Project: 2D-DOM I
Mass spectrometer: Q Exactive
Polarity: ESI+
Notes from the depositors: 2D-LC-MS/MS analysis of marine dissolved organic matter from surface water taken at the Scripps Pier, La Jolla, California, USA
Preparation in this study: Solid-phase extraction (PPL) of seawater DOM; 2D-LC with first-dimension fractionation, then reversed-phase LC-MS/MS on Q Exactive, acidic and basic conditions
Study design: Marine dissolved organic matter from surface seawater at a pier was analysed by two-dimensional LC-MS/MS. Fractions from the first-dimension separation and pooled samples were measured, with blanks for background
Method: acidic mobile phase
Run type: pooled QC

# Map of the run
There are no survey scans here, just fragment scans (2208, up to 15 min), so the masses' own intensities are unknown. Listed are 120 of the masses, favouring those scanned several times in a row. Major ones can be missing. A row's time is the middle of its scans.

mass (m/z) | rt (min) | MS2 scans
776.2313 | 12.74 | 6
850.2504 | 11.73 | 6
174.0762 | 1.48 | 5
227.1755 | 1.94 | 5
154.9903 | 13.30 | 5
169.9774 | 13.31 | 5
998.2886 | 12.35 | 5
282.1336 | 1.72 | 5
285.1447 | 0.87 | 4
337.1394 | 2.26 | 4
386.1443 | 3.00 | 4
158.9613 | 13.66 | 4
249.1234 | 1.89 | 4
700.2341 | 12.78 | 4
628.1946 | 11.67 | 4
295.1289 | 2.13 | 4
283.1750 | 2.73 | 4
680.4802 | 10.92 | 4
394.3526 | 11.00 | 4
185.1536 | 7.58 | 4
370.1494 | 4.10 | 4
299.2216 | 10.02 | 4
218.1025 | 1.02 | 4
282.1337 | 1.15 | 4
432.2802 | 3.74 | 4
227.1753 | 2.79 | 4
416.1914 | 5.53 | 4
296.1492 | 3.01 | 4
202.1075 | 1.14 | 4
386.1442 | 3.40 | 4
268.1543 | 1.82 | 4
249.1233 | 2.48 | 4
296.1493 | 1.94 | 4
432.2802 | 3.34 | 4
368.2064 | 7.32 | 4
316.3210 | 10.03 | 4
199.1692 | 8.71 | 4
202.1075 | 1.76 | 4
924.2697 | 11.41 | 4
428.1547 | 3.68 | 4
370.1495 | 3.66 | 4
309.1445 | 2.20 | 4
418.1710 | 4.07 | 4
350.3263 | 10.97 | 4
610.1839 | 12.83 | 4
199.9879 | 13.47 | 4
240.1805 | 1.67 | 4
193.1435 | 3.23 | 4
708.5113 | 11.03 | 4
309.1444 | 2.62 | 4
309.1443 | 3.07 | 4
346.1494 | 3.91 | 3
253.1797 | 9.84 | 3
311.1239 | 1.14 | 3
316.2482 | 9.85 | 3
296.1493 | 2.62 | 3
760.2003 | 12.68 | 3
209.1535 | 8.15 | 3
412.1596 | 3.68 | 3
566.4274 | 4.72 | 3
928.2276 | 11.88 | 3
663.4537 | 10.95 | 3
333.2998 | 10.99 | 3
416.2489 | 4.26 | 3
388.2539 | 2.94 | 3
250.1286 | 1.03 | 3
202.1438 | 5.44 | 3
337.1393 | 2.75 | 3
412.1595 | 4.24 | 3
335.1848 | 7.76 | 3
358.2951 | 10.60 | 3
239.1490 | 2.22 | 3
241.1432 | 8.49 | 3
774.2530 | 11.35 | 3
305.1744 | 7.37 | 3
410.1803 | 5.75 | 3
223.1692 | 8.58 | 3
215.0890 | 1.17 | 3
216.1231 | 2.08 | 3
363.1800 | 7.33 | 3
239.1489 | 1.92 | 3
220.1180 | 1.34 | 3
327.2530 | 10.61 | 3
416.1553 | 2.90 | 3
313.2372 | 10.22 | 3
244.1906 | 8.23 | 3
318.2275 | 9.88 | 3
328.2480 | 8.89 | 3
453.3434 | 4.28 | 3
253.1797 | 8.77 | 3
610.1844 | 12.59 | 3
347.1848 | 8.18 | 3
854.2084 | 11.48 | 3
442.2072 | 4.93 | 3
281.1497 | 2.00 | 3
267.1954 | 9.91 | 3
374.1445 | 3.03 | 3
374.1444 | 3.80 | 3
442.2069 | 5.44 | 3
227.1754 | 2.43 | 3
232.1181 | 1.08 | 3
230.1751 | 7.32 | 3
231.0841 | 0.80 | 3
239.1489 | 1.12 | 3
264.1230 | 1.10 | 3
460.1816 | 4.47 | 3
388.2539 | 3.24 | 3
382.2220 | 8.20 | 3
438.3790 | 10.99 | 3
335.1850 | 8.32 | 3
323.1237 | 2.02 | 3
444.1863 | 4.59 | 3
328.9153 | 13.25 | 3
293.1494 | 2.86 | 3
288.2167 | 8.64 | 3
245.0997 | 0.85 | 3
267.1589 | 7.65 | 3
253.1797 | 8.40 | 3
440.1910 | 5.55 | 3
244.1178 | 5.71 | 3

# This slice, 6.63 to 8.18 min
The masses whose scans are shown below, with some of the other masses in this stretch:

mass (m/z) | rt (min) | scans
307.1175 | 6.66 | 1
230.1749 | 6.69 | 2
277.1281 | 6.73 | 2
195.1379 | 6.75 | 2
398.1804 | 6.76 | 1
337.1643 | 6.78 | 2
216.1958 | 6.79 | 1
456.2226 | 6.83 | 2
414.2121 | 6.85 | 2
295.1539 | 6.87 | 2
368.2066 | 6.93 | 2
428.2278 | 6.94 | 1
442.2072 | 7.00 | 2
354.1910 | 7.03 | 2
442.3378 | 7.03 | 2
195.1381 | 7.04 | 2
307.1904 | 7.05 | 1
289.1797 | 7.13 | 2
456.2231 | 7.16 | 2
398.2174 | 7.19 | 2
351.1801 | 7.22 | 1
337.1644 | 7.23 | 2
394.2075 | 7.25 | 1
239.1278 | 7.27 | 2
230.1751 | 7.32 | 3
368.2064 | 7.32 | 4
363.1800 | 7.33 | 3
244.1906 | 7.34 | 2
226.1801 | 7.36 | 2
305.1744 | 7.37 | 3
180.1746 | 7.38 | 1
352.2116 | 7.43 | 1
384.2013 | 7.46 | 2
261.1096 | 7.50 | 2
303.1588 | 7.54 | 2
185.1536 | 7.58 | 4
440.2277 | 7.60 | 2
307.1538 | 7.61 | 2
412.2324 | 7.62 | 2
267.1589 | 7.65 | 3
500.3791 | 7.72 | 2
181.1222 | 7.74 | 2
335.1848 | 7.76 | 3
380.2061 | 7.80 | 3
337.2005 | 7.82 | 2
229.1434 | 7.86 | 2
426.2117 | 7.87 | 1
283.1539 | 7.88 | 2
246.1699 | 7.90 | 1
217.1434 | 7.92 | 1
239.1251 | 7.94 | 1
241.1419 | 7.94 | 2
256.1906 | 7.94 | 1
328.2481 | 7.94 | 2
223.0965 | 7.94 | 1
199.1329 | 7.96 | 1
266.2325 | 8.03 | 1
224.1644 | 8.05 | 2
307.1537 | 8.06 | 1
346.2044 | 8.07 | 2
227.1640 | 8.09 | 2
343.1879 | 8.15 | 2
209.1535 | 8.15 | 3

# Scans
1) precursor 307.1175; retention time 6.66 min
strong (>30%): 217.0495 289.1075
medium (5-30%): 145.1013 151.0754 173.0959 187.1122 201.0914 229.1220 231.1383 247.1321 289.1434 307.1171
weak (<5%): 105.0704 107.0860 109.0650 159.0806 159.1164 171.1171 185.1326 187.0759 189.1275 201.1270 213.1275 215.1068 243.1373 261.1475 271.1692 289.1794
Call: Ion formula C16H19O6+; adduct and structure open. A better scan would help confirm this. (p = 0.98).
Peak assignments:
- 109.0650 C7H9O+ (loss of C9H10O5)
- 145.1013 C11H13+ (loss of C5H6O6)
- 151.0754 C9H11O2+ (loss of C7H8O4)
- 159.1164 C12H15+ (loss of C4H4O6)
- 173.0959 C12H13O+ (loss of C4H6O5)
- 187.1122 C13H15O+ (loss of C3H4O5)
- 201.0914 C13H13O2+ (loss of C3H6O4)
- 215.1068 C14H15O2+ (loss of C2H4O4)
- 217.0495 C12H9O4+ (loss of C4H10O2)
- 289.1075 C16H17O5+ (loss of H2O)
- 307.1171 precursor

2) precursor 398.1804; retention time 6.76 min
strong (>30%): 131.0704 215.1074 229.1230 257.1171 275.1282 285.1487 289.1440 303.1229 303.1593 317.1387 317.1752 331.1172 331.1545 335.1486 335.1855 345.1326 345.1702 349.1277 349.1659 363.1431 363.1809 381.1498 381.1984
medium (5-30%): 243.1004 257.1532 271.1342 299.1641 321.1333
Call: Ion C19H28NO8+, likely [M+NH4]+ of C19H24O8; structure open.

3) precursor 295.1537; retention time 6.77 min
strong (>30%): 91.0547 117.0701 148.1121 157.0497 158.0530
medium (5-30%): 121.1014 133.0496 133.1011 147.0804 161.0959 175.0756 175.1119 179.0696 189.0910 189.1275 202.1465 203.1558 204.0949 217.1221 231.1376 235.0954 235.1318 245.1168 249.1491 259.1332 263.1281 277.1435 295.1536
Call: Ion C16H23O5+, likely [M+H]+ of C16H22O5; structure open. A better scan would help confirm this. (p = 0.75).
Peak assignments:
- 91.0547 C7H7+
- 117.0701 C9H9+ (loss of C7H14O5)
- 121.1014 C9H13+ (loss of C7H10O5)
- 133.0496 C5H9O4+ (loss of C11H14O)
- 133.1011 C10H13+ (loss of C6H10O5)
- 147.0804 C10H11O+ (loss of C6H12O4)
- 157.0497 C7H9O4+ (loss of C9H14O)
- 161.0959 C11H13O+ (loss of C5H10O4)
- 175.0756 C11H11O2+ (loss of C5H12O3)
- 175.1119 C12H15O+ (loss of C4H8O4)
- 189.0910 C12H13O2+ (loss of C4H10O3)
- 189.1275 C13H17O+ (loss of C3H6O4)
- 204.0949 C16H12+•
- 217.1221 C14H17O2+ (loss of C2H6O3)
- 249.1491 C15H21O3+ (loss of CH2O2)
- 259.1332 C16H19O3+ (loss of 2 H2O)
- 263.1281 C15H19O4+ (loss of CH4O)
- 277.1435 C16H21O4+ (loss of H2O)
- 295.1536 precursor

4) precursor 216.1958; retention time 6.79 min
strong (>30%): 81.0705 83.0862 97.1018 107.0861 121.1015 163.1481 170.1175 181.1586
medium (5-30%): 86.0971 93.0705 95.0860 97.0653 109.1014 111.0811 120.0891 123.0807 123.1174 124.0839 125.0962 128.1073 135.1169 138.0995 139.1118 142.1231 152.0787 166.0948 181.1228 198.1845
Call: Ion C12H26NO2+, likely [M+H]+ of C12H25NO2; structure open. (p = 0.85).
Candidates for C12H25NO2 [M+H]+, with the chance of each:
- 12-hydroxydodecanamide, NC(=O)CCCCCCCCCCCO: 16%
- 12-Aminododecanoic acid, NCCCCCCCCCCCC(=O)O: 4%
- none of these: 80%
Peak assignments:
- 81.0705 C6H9+
- 83.0862 C6H11+ (loss of C6H15NO2)
- 86.0971 C5H12N+ (loss of C7H14O2)
- 93.0705 C7H9+
- 95.0860 C7H11+
- 97.0653 C6H9O+
- 97.1018 C7H13+ (loss of C5H13NO2)
- 107.0861 C8H11+
- 109.1014 C8H13+
- 111.0811 C7H11O+
- 121.1015 C9H13+
- 123.1174 C9H15+
- 128.1073 C7H14NO+ (loss of C5H12O)
- 135.1169 C10H15+
- 139.1118 C9H15O+
- 142.1231 C8H16NO+ (loss of C4H10O)
- 163.1481 C12H19+ (loss of 2 H2O + NH3)
- 181.1586 C12H21O+ (loss of H2O + NH3)

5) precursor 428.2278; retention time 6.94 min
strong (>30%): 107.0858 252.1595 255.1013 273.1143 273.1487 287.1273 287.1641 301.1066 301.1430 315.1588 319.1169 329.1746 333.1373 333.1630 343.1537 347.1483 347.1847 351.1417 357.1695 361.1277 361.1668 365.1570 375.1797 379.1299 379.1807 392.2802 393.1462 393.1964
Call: Tentative composition C21H34NO8+. This ion alone may not settle the call.

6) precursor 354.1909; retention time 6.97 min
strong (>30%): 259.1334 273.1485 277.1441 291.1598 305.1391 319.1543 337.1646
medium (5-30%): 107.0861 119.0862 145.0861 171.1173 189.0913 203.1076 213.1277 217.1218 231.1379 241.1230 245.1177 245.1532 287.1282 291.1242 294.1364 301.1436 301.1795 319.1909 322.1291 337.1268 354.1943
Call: Ion C18H28NO6+, likely [M+NH4]+ of C18H24O6; structure open. (p = 0.95).
Peak assignments:
- 107.0861 C8H11+
- 119.0862 C9H11+
- 145.0861 C7H13O3+
- 171.1173 C13H15+ (loss of C5H13NO6)
- 189.0913 C12H13O2+ (loss of C6H15NO4)
- 203.1076 C13H15O2+ (loss of C5H13NO4)
- 213.1277 C15H17O+
- 231.1379 C15H19O2+ (loss of C3H9NO4)
- 241.1230 C16H17O2+
- 245.1177 C15H17O3+
- 259.1334 C16H19O3+
- 273.1485 C17H21O3+
- 277.1441 C16H21O4+ (loss of C2H7NO2)
- 287.1282 C17H19O4+
- 291.1242 C16H19O5+
- 291.1598 C17H23O4+ (loss of CH5NO2)
- 301.1436 C18H21O4+ (loss of 2 H2O + NH3)
- 305.1391 C17H21O5+
- 319.1543 C18H23O5+ (loss of H2O + NH3)
- 354.1943 precursor

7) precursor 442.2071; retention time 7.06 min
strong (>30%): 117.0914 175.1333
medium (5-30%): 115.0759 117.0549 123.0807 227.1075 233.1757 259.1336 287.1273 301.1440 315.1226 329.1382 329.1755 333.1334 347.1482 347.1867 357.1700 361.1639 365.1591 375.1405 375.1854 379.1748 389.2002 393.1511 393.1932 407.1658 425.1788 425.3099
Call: Ion C21H32NO9+, likely [M+NH4]+ of C21H28O9; structure open. (p = 0.87).
Peak assignments:
- 115.0759 C6H11O2+
- 117.0549 C5H9O3+
- 117.0914 C6H13O2+
- 123.0807 C8H11O+
- 175.1333 C9H19O3+
- 227.1075 C15H15O2+
- 233.1757 C12H25O4+
- 259.1336 C16H19O3+ (loss of C5H13NO6)
- 301.1440 C18H21O4+
- 329.1755 C20H25O4+
- 333.1334 C18H21O6+
- 347.1867 C20H27O5+ (loss of CH5NO4)

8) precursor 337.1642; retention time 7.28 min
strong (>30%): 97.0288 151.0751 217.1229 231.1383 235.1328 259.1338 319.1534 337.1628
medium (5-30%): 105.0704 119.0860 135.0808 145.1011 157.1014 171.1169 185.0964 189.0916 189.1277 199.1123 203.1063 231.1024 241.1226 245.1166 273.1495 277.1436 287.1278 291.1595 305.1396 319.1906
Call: Mass differences fit CH4O to 305.1396, CH2O2 to 291.1595, C2H4O2 to 277.1436, C6H12O6 to 157.1014. By mass alone: 171.1169 C13H15+, 157.1014 C12H13+, 135.0808 C9H11O+, 119.0860 C9H11+, 105.0704 C8H9+, 97.0288 C5H5O2+.

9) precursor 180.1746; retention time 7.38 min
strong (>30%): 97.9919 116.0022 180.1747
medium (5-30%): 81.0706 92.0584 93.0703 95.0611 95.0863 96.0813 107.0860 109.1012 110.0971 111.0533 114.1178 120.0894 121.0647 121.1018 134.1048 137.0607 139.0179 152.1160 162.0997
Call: Ion C12H22N+, likely [M+H]+ of C12H21N; structure open.

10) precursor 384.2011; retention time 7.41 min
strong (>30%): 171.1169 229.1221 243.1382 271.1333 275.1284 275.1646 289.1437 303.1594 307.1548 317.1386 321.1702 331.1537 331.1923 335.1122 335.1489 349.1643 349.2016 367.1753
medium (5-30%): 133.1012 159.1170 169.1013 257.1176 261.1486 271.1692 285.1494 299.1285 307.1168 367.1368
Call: Ion C19H30NO7+, likely [M+NH4]+ of C19H26O7; structure open. (p = 0.95).
Peak assignments:
- 133.1012 C10H13+
- 159.1170 C12H15+
- 169.1013 C13H13+
- 171.1169 C13H15+
- 243.1382 C16H19O2+
- 257.1176 C16H17O3+
- 261.1486 C16H21O3+ (loss of C3H9NO4)
- 271.1333 C17H19O3+
- 271.1692 C18H23O2+
- 275.1284 C16H19O4+
- 275.1646 C17H23O3+ (loss of C2H7NO4)
- 285.1494 C18H21O3+
- 289.1437 C17H21O4+
- 299.1285 C18H19O4+
- 303.1594 C18H23O4+
- 307.1548 C17H23O5+ (loss of C2H7NO2)
- 317.1386 C18H21O5+
- 321.1702 C18H25O5+ (loss of CH5NO2)
- 367.1753 C19H27O7+ (loss of NH3)

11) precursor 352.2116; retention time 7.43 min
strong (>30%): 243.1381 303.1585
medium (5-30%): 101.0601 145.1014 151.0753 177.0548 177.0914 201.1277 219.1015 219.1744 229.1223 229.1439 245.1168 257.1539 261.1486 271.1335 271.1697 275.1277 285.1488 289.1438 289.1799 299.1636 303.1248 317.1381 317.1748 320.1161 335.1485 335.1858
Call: Ion C19H30NO5+, likely [M+NH4]+ of C19H26O5; structure open. (p = 0.95).
Peak assignments:
- 101.0601 C5H9O2+
- 145.1014 C11H13+
- 151.0753 C9H11O2+
- 177.0548 C10H9O3+ (loss of C9H21NO2)
- 177.0914 C11H13O2+ (loss of C8H17NO3)
- 201.1277 C14H17O+ (loss of C5H13NO4)
- 219.1015 C13H15O3+ (loss of C6H15NO2)
- 219.1744 C15H23O+ (loss of C4H7NO4)
- 229.1439 C12H21O4+ (loss of C7H9NO)
- 243.1381 C16H19O2+
- 257.1539 C17H21O2+
- 261.1486 C16H21O3+ (loss of C3H9NO2)
- 271.1335 C17H19O3+
- 271.1697 C18H23O2+
- 275.1277 C16H19O4+
- 285.1488 C18H21O3+
- 289.1438 C17H21O4+
- 289.1799 C18H25O3+ (loss of CH5NO2)
- 317.1748 C19H25O4+ (loss of H2O + NH3)
- 335.1858 C19H27O5+ (loss of NH3)

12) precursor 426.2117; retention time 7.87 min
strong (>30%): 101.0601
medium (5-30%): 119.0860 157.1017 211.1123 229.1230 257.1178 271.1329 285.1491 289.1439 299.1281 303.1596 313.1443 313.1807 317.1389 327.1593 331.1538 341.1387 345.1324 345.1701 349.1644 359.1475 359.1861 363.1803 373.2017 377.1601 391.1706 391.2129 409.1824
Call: Ion C21H32NO8+, likely [M+NH4]+ of C21H28O8; structure open. (p = 0.96).
Peak assignments:
- 101.0601 C5H9O2+
- 119.0860 C9H11+
- 157.1017 C12H13+
- 211.1123 C15H15O+
- 229.1230 C15H17O2+ (loss of C6H15NO6)
- 285.1491 C18H21O3+
- 289.1439 C17H21O4+ (loss of C4H11NO4)
- 299.1281 C18H19O4+
- 303.1596 C18H23O4+ (loss of C3H9NO4)
- 313.1443 C19H21O4+
- 313.1807 C20H25O3+
- 317.1389 C18H21O5+
- 327.1593 C20H23O4+
- 341.1387 C20H21O5+
- 345.1701 C20H25O5+
- 363.1803 C20H27O6+ (loss of CH5NO2)
- 377.1601 C20H25O7+

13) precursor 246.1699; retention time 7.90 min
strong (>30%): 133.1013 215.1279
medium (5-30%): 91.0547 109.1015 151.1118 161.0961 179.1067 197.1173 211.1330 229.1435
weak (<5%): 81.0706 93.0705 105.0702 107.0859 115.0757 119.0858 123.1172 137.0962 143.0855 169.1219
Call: Ion formula C12H24NO4+; adduct and structure open. (p = 1.00).
Peak assignments:
- 91.0547 C7H7+
- 109.1015 C8H13+ (loss of C4H11NO4)
- 133.1013 C10H13+
- 151.1118 C10H15O+
- 161.0961 C11H13O+
- 179.1067 C11H15O2+
- 197.1173 C11H17O3+
- 211.1330 C12H19O3+ (loss of H2O + NH3)
- 215.1279 C11H19O4+ (loss of CH5N)
- 229.1435 C12H21O4+ (loss of NH3)

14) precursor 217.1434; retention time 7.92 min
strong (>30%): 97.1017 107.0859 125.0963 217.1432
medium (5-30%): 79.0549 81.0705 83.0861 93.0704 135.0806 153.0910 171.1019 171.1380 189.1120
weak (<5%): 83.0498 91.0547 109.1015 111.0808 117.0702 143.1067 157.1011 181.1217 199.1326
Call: [M+H]+ of C11H20O4; a weak lead is azelaic acid monoethyl ester, CCOC(=O)CCCCCCCC(=O)O or something close to it. (p = 0.51).
Candidates for C11H20O4 [M+H]+, with the chance of each:
- azelaic acid monoethyl ester, CCOC(=O)CCCCCCCC(=O)O: 46%
- Undecanedioic acid, O=C(O)CCCCCCCCCC(=O)O: 3%
- none of these: 51%
Peak assignments:
- 79.0549 C6H7+
- 81.0705 C6H9+ (loss of C5H12O4)
- 83.0861 C6H11+ (loss of C5H10O4)
- 93.0704 C7H9+
- 97.1017 C7H13+ (loss of C4H8O4)
- 107.0859 C8H11+
- 125.0963 C8H13O+ (loss of C3H8O3)
- 135.0806 C9H11O+
- 143.1067 C8H15O2+ (loss of C3H6O2)
- 153.0910 C9H13O2+
- 171.1019 C9H15O3+ (loss of C2H6O)
- 171.1380 C10H19O2+ (loss of CH2O2)
- 189.1120 C9H17O4+ (loss of C2H4)
- 217.1432 precursor

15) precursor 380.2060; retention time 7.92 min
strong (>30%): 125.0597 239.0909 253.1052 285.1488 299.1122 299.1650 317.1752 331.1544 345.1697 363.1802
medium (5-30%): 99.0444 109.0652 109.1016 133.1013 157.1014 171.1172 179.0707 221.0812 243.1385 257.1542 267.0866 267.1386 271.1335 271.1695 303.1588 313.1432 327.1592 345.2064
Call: Ion C20H30NO6+, likely [M+NH4]+ of C20H26O6; structure open. (p = 0.94).
Peak assignments:
- 99.0444 C5H7O2+
- 109.0652 C7H9O+
- 109.1016 C8H13+
- 125.0597 C7H9O2+
- 133.1013 C10H13+
- 157.1014 C12H13+
- 171.1172 C13H15+
- 179.0707 C10H11O3+
- 221.0812 C12H13O4+ (loss of C8H17NO2)
- 243.1385 C16H19O2+ (loss of C4H11NO4)
- 257.1542 C17H21O2+ (loss of C3H9NO4)
- 267.0866 C13H15O6+ (loss of C7H15N)
- 267.1386 C18H19O2+
- 271.1335 C17H19O3+
- 271.1695 C18H23O2+ (loss of C2H7NO4)
- 285.1488 C18H21O3+
- 299.1650 C19H23O3+
- 317.1752 C19H25O4+ (loss of CH5NO2)
- 327.1592 C20H23O4+ (loss of 2 H2O + NH3)
- 331.1544 C19H23O5+
- 345.1697 C20H25O5+ (loss of H2O + NH3)

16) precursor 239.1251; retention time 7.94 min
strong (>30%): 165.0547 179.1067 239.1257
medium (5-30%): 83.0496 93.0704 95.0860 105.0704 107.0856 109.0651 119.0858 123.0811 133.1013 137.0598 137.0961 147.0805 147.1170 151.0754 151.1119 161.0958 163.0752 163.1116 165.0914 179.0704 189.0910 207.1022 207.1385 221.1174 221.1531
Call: Appears at about the same time as scan 14, and the two masses fit one molecule, C11H20O4, as [M+H]+ there and [M+Na]+ here. That would make the ion C11H20NaO4+.
Peak assignments:
- 83.0496 C5H7O+ (loss of C6H13NaO3)
- 93.0704 C7H9+
- 95.0860 C7H11+ (loss of C4H9NaO4)
- 105.0704 C8H9+
- 107.0856 C8H11+
- 109.0651 C7H9O+
- 119.0858 C9H11+
- 123.0811 C8H11O+
- 133.1013 C10H13+
- 137.0598 C8H9O2+
- 137.0961 C9H13O+
- 147.0805 C10H11O+
- 147.1170 C11H15+
- 151.0754 C9H11O2+
- 151.1119 C10H15O+
- 161.0958 C11H13O+
- 163.1116 C11H15O+
- 165.0914 C10H13O2+
- 179.1067 C11H15O2+
- 239.1257 precursor

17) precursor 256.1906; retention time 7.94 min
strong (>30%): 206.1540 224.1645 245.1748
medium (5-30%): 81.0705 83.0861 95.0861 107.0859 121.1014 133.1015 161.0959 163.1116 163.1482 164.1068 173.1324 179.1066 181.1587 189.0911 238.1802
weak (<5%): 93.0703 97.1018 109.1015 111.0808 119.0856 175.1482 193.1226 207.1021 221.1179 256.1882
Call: Ion formula C14H26NO3+; adduct and structure open. (p = 0.99).
Peak assignments:
- 81.0705 C6H9+ (loss of C8H17NO3)
- 83.0861 C6H11+ (loss of C8H15NO3)
- 95.0861 C7H11+ (loss of C7H15NO3)
- 97.1018 C7H13+ (loss of C7H13NO3)
- 107.0859 C8H11+ (loss of C6H15NO3)
- 121.1014 C9H13+ (loss of C5H13NO3)
- 133.1015 C10H13+
- 161.0959 C11H13O+
- 163.1116 C11H15O+
- 163.1482 C12H19+ (loss of C2H7NO3)
- 173.1324 C13H17+
- 179.1066 C11H15O2+
- 181.1587 C12H21O+ (loss of C2H5NO2)
- 206.1540 C13H20NO+
- 224.1645 C13H22NO2+ (loss of CH4O)
- 238.1802 C14H24NO2+ (loss of H2O)

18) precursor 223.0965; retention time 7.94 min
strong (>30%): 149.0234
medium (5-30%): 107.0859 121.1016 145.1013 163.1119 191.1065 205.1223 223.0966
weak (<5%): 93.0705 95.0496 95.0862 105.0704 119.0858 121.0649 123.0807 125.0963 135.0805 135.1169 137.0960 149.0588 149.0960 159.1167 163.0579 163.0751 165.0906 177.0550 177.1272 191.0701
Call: Ion formula C12H15O4+; adduct and structure open. (p = 1.00).
Peak assignments:
- 107.0859 C8H11+ (loss of C4H4O4)
- 121.1016 C9H13+ (loss of C3H2O4)
- 145.1013 C11H13+ (loss of CH2O4)
- 149.0234 C8H5O3+ (loss of C4H10O)
- 149.0960 C10H13O+ (loss of C2H2O3)
- 163.0751 C10H11O2+ (loss of C2H4O2)
- 165.0906 C10H13O2+ (loss of C2H2O2)
- 223.0966 precursor

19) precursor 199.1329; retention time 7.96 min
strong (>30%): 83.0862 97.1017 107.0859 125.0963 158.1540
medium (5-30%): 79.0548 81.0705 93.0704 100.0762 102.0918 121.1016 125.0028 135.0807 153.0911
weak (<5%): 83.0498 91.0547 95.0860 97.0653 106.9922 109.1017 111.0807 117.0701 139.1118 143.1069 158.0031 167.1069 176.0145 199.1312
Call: Appears at about the same time as scan 14, and the two masses fit one molecule, C11H20O4, as [M+H]+ there and [M+H-H2O]+ here. The ion is then C11H19O3+.
Candidates for C11H20O4 [M+H-H2O]+, with the chance of each:
- azelaic acid monoethyl ester, CCOC(=O)CCCCCCCC(=O)O: 27%
- none of these: 73%
Peak assignments:
- 79.0548 C6H7+ (loss of C5H12O3)
- 81.0705 C6H9+ (loss of C5H10O3)
- 83.0862 C6H11+ (loss of C5H8O3)
- 91.0547 C7H7+
- 93.0704 C7H9+ (loss of C4H10O3)
- 97.1017 C7H13+ (loss of C4H6O3)
- 107.0859 C8H11+ (loss of C3H8O3)
- 111.0807 C7H11O+ (loss of C4H8O2)
- 121.1016 C9H13+ (loss of C2H6O3)
- 125.0963 C8H13O+ (loss of C3H6O2)
- 135.0807 C9H11O+
- 153.0911 C9H13O2+ (loss of C2H6O)
- 199.1312 precursor

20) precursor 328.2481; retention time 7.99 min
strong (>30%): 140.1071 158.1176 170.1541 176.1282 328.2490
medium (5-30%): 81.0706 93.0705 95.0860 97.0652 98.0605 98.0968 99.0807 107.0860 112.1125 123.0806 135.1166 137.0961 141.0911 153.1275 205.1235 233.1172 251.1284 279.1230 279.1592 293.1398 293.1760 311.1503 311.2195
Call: Ion formula C18H34NO4+; adduct and structure open. (p = 1.00).
Peak assignments:
- 81.0706 C6H9+
- 93.0705 C7H9+
- 95.0860 C7H11+
- 97.0652 C6H9O+
- 98.0605 C5H8NO+
- 98.0968 C6H12N+
- 99.0807 C6H11O+
- 107.0860 C8H11+
- 112.1125 C7H14N+
- 123.0806 C8H11O+
- 135.1166 C10H15+ (loss of C8H19NO4)
- 137.0961 C9H13O+ (loss of C9H21NO3)
- 140.1071 C8H14NO+ (loss of C10H20O3)
- 141.0911 C8H13O2+ (loss of C10H21NO2)
- 153.1275 C10H17O+ (loss of C8H17NO3)
- 158.1176 C8H16NO2+ (loss of C10H18O2)
- 170.1541 C10H20NO+ (loss of C8H14O3)
- 176.1282 C8H18NO3+ (loss of C10H16O)
- 328.2490 precursor

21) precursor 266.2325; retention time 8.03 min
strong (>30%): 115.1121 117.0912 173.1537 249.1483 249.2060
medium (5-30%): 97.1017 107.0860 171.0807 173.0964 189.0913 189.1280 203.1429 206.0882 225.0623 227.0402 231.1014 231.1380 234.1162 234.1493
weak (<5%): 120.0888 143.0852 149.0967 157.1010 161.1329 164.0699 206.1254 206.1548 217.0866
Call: Ion C13H32NO4+, likely [M+NH4]+ of C13H28O4; structure open. (p = 0.95). Likely class: Organooxygen compounds.
Candidates for C13H28O4 [M+NH4]+, with the chance of each:
- Tri(propylene glycol) butyl ether, CCCCOCC(C)OCC(C)OCC(C)O: 7%
- 3-[3-(3-butoxypropoxy)propoxy]propan-1-ol, CCCCOCCCOCCCOCCCO: 5%
- none of these: 88%
Peak assignments:
- 97.1017 C7H13+
- 107.0860 C8H11+
- 115.1121 C7H15O+
- 117.0912 C6H13O2+
- 173.1537 C10H21O2+
- 249.2060 C13H29O4+ (loss of NH3)

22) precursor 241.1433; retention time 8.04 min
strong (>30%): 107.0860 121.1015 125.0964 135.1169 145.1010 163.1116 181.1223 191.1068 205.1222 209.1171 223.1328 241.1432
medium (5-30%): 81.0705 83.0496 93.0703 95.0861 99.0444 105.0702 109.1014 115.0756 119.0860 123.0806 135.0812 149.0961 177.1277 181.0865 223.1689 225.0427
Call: Ion C13H21O4+, likely [M+H]+ of C13H20O4; structure open. (p = 0.93).
Peak assignments:
- 81.0705 C6H9+ (loss of C7H12O4)
- 83.0496 C5H7O+ (loss of C8H14O3)
- 93.0703 C7H9+ (loss of C6H12O4)
- 95.0861 C7H11+ (loss of C6H10O4)
- 99.0444 C5H7O2+ (loss of C8H14O2)
- 105.0702 C8H9+ (loss of C5H12O4)
- 107.0860 C8H11+ (loss of C5H10O4)
- 109.1014 C8H13+ (loss of C5H8O4)
- 115.0756 C6H11O2+ (loss of C7H10O2)
- 119.0860 C9H11+ (loss of C4H10O4)
- 121.1015 C9H13+ (loss of C4H8O4)
- 123.0806 C8H11O+ (loss of C5H10O3)
- 125.0964 C8H13O+ (loss of C5H8O3)
- 135.0812 C9H11O+ (loss of C4H10O3)
- 135.1169 C10H15+ (loss of C3H6O4)
- 145.1010 C11H13+
- 149.0961 C10H13O+ (loss of C3H8O3)
- 163.1116 C11H15O+ (loss of C2H6O3)
- 177.1277 C12H17O+ (loss of CH2O2 + H2O)
- 181.0865 C10H13O3+ (loss of C3H8O)
- 181.1223 C11H17O2+ (loss of C2H4O2)
- 191.1068 C12H15O2+
- 205.1222 C13H17O2+ (loss of 2 H2O)
- 209.1171 C12H17O3+ (loss of CH4O)
- 223.1328 C13H19O3+ (loss of H2O)
- 241.1432 precursor

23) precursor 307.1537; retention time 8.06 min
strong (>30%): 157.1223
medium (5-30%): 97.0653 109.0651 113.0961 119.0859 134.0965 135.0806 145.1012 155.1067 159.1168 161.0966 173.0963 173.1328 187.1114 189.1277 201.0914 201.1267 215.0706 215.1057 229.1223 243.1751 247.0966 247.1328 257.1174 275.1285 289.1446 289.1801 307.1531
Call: Ion formula C17H23O5+; adduct and structure open. (p = 1.00).
Peak assignments:
- 97.0653 C6H9O+
- 109.0651 C7H9O+ (loss of C10H14O4)
- 113.0961 C7H13O+ (loss of C10H10O4)
- 119.0859 C9H11+ (loss of C8H12O5)
- 135.0806 C9H11O+ (loss of C8H12O4)
- 145.1012 C11H13+ (loss of C6H10O5)
- 155.1067 C9H15O2+ (loss of C8H8O3)
- 157.1223 C9H17O2+ (loss of C8H6O3)
- 159.1168 C12H15+ (loss of C5H8O5)
- 161.0966 C11H13O+ (loss of C6H10O4)
- 173.0963 C12H13O+ (loss of C5H10O4)
- 173.1328 C13H17+ (loss of C4H6O5)
- 187.1114 C13H15O+ (loss of C4H8O4)
- 189.1277 C13H17O+ (loss of C4H6O4)
- 201.0914 C13H13O2+ (loss of C4H10O3)
- 229.1223 C15H17O2+ (loss of C2H6O3)
- 247.0966 C14H15O4+ (loss of C3H8O)
- 247.1328 C15H19O3+ (loss of C2H4O2)
- 257.1174 C16H17O3+
- 275.1285 C16H19O4+ (loss of CH4O)
- 289.1446 C17H21O4+ (loss of H2O)
- 307.1531 precursor

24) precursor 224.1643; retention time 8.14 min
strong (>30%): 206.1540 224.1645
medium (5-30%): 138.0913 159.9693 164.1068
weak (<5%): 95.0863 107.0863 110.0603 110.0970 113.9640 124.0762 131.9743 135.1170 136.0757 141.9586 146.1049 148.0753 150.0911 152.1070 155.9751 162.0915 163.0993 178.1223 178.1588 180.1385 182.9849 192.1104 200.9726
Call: Ion C13H22NO2+, likely [M+H]+ of C13H21NO2; structure open. (p = 0.86).
Peak assignments:
- 138.0913 C8H12NO+ (loss of C5H10O)
- 150.0911 C9H12NO+ (loss of C4H10O)
- 152.1070 C9H14NO+ (loss of C4H8O)
- 164.1068 C10H14NO+ (loss of C3H8O)
- 178.1223 C11H16NO+ (loss of C2H6O)
- 206.1540 C13H20NO+ (loss of H2O)
- 224.1645 precursor

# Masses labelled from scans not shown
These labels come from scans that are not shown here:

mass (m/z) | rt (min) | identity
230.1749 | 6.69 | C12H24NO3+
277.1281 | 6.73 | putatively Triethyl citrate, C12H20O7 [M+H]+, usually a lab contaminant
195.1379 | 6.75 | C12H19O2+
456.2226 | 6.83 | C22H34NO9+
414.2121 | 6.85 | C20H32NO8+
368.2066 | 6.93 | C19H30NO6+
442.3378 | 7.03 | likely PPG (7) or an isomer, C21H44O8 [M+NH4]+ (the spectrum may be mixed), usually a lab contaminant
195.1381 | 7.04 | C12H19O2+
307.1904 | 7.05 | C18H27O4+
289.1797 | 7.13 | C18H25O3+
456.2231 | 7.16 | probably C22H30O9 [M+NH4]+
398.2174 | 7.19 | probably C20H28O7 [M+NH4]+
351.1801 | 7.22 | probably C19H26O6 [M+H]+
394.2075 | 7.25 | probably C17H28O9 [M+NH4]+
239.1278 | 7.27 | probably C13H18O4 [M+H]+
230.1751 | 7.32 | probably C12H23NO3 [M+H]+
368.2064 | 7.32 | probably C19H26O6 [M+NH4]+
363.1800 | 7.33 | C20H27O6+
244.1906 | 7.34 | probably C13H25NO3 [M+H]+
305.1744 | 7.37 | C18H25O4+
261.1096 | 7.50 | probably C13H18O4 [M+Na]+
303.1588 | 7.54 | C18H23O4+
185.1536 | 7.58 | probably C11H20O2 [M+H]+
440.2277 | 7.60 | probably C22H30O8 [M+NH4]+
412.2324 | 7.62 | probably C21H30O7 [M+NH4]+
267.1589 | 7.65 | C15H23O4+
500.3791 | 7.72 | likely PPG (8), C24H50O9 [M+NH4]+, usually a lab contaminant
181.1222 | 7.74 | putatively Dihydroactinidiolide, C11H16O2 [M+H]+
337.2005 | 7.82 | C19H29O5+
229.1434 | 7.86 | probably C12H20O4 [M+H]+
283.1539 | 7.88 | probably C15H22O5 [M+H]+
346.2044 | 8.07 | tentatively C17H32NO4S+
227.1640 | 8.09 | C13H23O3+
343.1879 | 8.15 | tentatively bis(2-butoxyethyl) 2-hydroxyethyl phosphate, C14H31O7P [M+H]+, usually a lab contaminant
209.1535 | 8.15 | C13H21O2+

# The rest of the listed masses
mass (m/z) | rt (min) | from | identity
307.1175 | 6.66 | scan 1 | probably C16H19O6+
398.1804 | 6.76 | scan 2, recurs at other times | probably C19H24O8 [M+NH4]+ (perhaps background, or a peak's tail)
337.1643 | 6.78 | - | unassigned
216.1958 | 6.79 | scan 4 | probably C12H25NO2 [M+H]+
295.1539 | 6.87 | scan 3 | probably C16H22O5 [M+H]+
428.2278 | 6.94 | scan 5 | tentatively C21H34NO8+
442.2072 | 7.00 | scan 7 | probably C21H28O9 [M+NH4]+
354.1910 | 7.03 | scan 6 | probably C18H24O6 [M+NH4]+
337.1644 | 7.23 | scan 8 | unassigned
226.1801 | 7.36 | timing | probably [M+H-H2O]+ of the molecule that gives 244.1906 (C13H25NO3)
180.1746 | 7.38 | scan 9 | probably C12H21N [M+H]+
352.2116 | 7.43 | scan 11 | probably C19H26O5 [M+NH4]+
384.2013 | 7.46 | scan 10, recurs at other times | probably C19H26O7 [M+NH4]+ (perhaps background, or a peak's tail)
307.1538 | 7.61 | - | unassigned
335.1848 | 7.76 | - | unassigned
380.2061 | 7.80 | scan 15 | probably C20H26O6 [M+NH4]+
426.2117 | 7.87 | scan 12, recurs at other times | probably C21H28O8 [M+NH4]+ (perhaps background, or a peak's tail)
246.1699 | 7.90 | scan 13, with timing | probably [M+NH4]+ of the molecule that gives 229.1434 (C12H20O4)
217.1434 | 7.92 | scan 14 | tentatively azelaic acid monoethyl ester or an isomer, C11H20O4 [M+H]+
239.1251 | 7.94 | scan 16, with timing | probably [M+Na]+ of the molecule that gives 217.1434 (tentatively azelaic acid monoethyl ester or an isomer)
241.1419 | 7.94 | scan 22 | probably C13H20O4 [M+H]+
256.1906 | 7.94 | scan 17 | C14H26NO3+
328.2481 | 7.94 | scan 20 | C18H34NO4+
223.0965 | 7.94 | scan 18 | C12H15O4+
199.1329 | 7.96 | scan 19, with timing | probably [M+H-H2O]+ of the molecule that gives 217.1434 (tentatively azelaic acid monoethyl ester or an isomer)
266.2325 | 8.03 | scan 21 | probably C13H28O4 [M+NH4]+
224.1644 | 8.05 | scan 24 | probably C13H21NO2 [M+H]+
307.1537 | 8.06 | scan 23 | C17H23O5+

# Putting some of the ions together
- At 7.34 min, 2 masses probably come from one molecule, C13H25NO3: 244.1906 [M+H]+ and 226.1801 [M+H-H2O]+.
- At 7.86 min, 2 masses probably come from one molecule, C12H20O4: 229.1434 [M+H]+ and 246.1699 [M+NH4]+.
- At 7.92 min, 3 masses probably come from one molecule, tentatively azelaic acid monoethyl ester or an isomer (C11H20O4): 217.1434 [M+H]+, 239.1251 [M+Na]+ and 199.1329 [M+H-H2O]+.